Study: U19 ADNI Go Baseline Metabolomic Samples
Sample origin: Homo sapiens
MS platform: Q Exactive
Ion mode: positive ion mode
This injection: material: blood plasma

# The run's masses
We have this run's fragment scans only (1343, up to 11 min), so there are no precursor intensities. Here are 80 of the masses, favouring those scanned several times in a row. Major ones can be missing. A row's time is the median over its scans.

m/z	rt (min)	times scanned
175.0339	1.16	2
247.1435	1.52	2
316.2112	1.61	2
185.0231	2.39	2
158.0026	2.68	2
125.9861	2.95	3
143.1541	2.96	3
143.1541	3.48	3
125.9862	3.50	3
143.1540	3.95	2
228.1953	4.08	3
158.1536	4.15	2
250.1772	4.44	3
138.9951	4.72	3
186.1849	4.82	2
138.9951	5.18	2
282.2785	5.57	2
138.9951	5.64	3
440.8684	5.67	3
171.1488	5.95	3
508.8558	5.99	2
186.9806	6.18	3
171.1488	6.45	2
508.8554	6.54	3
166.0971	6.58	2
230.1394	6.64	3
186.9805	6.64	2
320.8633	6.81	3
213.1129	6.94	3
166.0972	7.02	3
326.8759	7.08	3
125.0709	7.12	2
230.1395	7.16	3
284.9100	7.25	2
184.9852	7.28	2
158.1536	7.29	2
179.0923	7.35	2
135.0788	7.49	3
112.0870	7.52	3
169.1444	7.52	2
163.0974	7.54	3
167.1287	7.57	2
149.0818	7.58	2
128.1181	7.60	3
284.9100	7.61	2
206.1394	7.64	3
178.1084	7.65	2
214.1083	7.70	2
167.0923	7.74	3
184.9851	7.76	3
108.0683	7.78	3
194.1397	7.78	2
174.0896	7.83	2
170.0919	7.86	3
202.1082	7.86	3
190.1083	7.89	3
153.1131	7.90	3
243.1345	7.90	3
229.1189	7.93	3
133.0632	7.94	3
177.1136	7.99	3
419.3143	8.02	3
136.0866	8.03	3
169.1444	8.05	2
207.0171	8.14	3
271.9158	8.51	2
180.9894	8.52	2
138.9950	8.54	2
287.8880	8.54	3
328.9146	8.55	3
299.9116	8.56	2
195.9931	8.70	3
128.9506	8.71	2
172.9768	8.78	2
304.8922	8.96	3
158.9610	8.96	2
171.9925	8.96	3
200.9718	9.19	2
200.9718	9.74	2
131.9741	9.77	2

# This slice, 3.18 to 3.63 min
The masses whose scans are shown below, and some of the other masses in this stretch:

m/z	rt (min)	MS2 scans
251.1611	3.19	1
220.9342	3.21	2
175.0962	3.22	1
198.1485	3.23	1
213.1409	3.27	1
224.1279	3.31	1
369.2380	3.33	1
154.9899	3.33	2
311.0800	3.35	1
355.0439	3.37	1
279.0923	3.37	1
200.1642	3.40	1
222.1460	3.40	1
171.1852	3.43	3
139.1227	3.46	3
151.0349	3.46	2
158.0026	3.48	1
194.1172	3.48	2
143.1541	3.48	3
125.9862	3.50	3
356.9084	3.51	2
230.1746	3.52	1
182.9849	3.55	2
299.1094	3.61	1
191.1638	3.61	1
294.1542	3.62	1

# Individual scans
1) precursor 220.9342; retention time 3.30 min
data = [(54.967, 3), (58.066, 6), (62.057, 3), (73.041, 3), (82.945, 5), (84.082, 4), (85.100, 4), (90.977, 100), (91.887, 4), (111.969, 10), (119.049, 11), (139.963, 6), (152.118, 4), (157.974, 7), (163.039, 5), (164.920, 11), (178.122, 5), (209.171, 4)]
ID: Reads as inorganic or metal-containing ion. (p = 0.80)

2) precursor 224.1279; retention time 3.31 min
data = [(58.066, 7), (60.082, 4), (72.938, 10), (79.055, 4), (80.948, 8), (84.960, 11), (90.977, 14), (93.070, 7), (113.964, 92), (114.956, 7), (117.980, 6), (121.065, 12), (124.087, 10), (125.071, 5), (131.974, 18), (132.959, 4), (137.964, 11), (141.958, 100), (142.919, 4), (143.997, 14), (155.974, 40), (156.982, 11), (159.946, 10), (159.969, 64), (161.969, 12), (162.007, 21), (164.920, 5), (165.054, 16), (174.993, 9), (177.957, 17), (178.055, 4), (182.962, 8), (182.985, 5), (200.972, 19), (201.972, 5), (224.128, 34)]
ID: Best ion formula, uncertain: C12H18NO3+. The call may need more than this one scan. Some main peaks are unassigned, so the spectrum may be mixed.

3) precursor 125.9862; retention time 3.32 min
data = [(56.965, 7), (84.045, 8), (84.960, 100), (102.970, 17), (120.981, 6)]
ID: Reads as calcium adduct ion (CaC3H4NO2+). (p = 0.65)

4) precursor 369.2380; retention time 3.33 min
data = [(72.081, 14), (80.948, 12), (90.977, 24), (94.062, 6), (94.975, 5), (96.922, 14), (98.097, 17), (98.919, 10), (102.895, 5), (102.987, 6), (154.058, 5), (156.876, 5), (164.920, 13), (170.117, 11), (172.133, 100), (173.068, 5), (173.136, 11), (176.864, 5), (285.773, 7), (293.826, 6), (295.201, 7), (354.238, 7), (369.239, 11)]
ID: [M+H]+ of C19H32N2O5; a weak lead is Perindopril, CCCC(NC(C)C(=O)N1C(C(=O)O)CC2CCCCC21)C(=O)OCC or something close to it. (p = 0.60). Likely class: Carboxylic acids and derivatives.
Possible structures for C19H32N2O5 [M+H]+ (probability): Perindopril, CCCC(NC(C)C(=O)N1C(C(=O)O)CC2CCCCC21)C(=O)OCC (39%); other (61%)
Peak formulas, by exact mass: 369.239 precursor; 295.201 C16H27N2O3+; 172.133 C9H18NO2+; 170.117 C9H16NO2+; 98.097 C6H12N+; 72.081 C4H10N+

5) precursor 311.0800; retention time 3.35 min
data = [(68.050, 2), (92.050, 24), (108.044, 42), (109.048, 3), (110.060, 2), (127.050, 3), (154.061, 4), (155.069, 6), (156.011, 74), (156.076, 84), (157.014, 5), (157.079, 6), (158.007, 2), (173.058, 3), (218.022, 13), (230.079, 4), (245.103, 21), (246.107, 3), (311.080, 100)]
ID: Putatively Sulfadimethoxine (C12H14N4O4S, [M+H]+): n1c(NS(=O)(=O)c2ccc(N)cc2)cc(OC)nc1OC The spectrum does not separate it from Sulfadoxine (COc1ncnc(NS(=O)(=O)c2ccc(N)cc2)c1OC).
Peak formulas, by exact mass: 311.080 precursor; 245.103 C12H13N4O2+; 218.022 C6H8N3O4S+; 156.076 C6H10N3O2+; 156.011 C6H6NO2S+; 154.061 C6H8N3O2+; 127.050 C5H7N2O2+; 110.060 C6H8NO+; 108.044 C6H6NO+; 92.050 C6H6N+

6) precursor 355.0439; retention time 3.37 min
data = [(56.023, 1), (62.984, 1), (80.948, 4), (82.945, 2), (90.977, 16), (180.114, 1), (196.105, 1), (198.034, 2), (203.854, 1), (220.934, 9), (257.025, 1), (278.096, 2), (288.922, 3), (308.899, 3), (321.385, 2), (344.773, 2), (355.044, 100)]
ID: Comes out with scan 5, and the two masses fit one molecule, C12H14N4O4S, as [M+H]+ there and [M+2Na-H]+ here. Going by this scan only: Reads as inorganic or metal-containing ion. (p = 0.80)

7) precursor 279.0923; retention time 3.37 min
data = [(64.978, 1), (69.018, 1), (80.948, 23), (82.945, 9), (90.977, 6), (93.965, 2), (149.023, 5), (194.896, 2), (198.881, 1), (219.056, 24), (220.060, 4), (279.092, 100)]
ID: The ion is C18H16OP+. A better scan would help confirm this.

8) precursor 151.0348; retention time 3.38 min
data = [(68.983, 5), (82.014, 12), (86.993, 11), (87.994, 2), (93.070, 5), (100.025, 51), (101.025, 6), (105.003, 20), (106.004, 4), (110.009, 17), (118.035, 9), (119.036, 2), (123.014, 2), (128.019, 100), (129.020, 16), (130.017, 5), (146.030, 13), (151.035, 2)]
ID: Reads as magnesium adduct ion (MgC5H7N2O2+). (p = 0.79)

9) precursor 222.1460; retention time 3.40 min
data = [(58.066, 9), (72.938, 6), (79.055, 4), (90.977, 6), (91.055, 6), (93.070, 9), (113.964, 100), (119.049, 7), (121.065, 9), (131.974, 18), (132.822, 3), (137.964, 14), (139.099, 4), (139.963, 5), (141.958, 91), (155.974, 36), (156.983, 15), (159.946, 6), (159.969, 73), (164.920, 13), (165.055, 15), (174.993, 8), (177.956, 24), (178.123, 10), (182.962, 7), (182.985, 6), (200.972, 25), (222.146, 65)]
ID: The ion is C11H21NNaO2+. This ion alone may not settle the call. Some main peaks are unassigned, so the spectrum may be mixed.

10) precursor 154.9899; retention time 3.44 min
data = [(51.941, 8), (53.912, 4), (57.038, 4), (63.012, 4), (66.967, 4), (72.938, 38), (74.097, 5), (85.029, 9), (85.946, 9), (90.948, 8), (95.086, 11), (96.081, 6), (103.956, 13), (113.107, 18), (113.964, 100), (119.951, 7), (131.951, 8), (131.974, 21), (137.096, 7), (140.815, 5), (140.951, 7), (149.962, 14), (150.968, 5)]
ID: Reads as iron adduct ion (FeC4H7N2O+). (p = 0.94)

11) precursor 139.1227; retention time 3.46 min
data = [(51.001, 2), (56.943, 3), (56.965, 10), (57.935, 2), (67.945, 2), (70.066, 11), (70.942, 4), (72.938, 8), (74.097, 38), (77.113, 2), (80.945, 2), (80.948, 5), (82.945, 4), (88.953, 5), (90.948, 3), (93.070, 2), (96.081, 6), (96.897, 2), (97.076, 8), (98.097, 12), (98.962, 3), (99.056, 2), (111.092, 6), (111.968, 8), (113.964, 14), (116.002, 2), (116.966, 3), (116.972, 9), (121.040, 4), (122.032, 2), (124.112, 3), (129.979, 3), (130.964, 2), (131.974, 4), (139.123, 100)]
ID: Best ion formula, uncertain: C8H15N2+. The call may need more than this one scan. (p = 0.83).
Peak formulas, by exact mass: 139.123 precursor; 111.092 C6H11N2+; 98.097 C6H12N+; 97.076 C5H9N2+; 96.081 C6H10N+; 93.070 C7H9+; 74.097 C4H12N+; 70.066 C4H8N+

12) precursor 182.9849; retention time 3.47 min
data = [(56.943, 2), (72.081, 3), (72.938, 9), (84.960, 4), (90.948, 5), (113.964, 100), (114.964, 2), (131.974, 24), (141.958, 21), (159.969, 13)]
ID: Reads as inorganic or metal-containing ion. (p = 0.80)

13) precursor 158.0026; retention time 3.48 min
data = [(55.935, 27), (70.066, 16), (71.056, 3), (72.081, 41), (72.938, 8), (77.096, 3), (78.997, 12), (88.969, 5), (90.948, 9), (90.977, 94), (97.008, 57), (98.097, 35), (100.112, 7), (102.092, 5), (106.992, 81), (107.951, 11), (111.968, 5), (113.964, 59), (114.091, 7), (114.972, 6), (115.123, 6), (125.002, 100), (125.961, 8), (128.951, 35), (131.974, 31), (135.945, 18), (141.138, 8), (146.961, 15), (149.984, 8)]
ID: No formula scored well. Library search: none.

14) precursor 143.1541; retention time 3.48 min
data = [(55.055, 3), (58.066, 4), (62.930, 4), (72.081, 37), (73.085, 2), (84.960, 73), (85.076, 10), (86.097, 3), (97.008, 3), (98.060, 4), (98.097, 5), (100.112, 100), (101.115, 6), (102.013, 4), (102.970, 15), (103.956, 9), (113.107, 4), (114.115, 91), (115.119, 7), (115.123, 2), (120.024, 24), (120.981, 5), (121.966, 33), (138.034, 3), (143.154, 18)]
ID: Likely formula C8H18N2 ([M+H]+, ion C8H19N2+). (p = 0.74).
Peak formulas, by exact mass: 143.154 precursor; 113.107 C6H13N2+; 100.112 C6H14N+; 98.097 C6H12N+; 85.076 C4H9N2+; 72.081 C4H10N+; 58.066 C3H8N+

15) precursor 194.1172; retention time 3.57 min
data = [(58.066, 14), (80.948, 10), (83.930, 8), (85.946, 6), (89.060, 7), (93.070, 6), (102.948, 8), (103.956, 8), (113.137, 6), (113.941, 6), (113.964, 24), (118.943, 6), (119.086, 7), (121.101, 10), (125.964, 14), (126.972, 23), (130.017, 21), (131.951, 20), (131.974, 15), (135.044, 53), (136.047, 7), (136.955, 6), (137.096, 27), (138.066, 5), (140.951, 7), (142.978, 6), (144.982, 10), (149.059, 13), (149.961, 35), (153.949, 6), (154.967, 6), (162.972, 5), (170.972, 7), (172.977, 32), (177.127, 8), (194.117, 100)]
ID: The ion is C11H16NO2+. A better scan would help confirm this.

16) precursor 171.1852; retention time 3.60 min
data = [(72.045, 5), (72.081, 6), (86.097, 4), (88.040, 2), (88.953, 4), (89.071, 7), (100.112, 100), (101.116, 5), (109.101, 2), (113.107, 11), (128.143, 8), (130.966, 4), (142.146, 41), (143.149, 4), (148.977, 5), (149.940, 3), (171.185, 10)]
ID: Likely formula C10H22N2 ([M+H]+, ion C10H23N2+). (p = 0.89).
Possible structures for C10H22N2 [M+H]+ (probability): N,N,N',N'-tetraethylethene-1,2-diamine, CCN(C=CN(CC)CC)CC (17%); other (83%)
Peak formulas, by exact mass: 171.185 precursor; 128.143 C8H18N+; 113.107 C6H13N2+; 100.112 C6H14N+; 72.081 C4H10N+

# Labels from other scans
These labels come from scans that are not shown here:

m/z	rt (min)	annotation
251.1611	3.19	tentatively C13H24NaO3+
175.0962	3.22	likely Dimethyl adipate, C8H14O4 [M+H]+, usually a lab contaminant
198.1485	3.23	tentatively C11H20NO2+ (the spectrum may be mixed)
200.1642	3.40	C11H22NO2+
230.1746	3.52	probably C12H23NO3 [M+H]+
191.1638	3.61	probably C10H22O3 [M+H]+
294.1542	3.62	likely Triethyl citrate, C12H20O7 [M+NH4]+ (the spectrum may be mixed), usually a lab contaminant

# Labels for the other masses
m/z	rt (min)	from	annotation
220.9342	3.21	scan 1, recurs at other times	probably an inorganic or metal-containing ion (perhaps background, or a peak's tail)
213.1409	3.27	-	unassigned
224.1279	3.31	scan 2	tentatively C12H18NO3+ (the spectrum may be mixed)
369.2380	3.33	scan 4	tentatively Perindopril or an isomer, C19H32N2O5 [M+H]+
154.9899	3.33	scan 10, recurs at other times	probably an iron adduct ion (perhaps background, or a peak's tail)
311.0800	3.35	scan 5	putatively Sulfadimethoxine or an isomer, C12H14N4O4S [M+H]+, often an added standard
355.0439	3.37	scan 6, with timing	probably [M+2Na-H]+ of the molecule that gives 311.0800 (putatively Sulfadimethoxine or an isomer), often an added standard
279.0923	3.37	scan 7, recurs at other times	probably C18H16OP+ (perhaps background, or a peak's tail)
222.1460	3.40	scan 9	probably C11H21NNaO2+ (the spectrum may be mixed)
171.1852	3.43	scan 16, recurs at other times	probably C10H22N2 [M+H]+ (perhaps background, or a peak's tail)
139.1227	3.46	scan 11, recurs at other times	tentatively C8H15N2+ (perhaps background, or a peak's tail)
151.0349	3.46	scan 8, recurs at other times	probably a magnesium adduct ion (perhaps background, or a peak's tail)
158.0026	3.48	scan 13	unassigned
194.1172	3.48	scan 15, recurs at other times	probably C11H16NO2+ (perhaps background, or a peak's tail)
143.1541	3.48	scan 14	probably C8H18N2 [M+H]+
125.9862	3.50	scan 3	probably a calcium adduct ion
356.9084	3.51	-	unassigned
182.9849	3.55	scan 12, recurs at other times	probably an inorganic or metal-containing ion (perhaps background, or a peak's tail)
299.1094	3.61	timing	probably [M+Na]+ of the molecule that gives 294.1542 (likely Triethyl citrate), usually a lab contaminant

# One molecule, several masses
- At 3.35 min, 2 masses probably come from one molecule, putatively Sulfadimethoxine or an isomer (C12H14N4O4S), often an added standard: 311.0800 [M+H]+ and 355.0439 [M+2Na-H]+.
- At 3.62 min, 2 masses probably come from one molecule, likely Triethyl citrate (C12H20O7), usually a lab contaminant: 294.1542 [M+NH4]+ and 299.1094 [M+Na]+.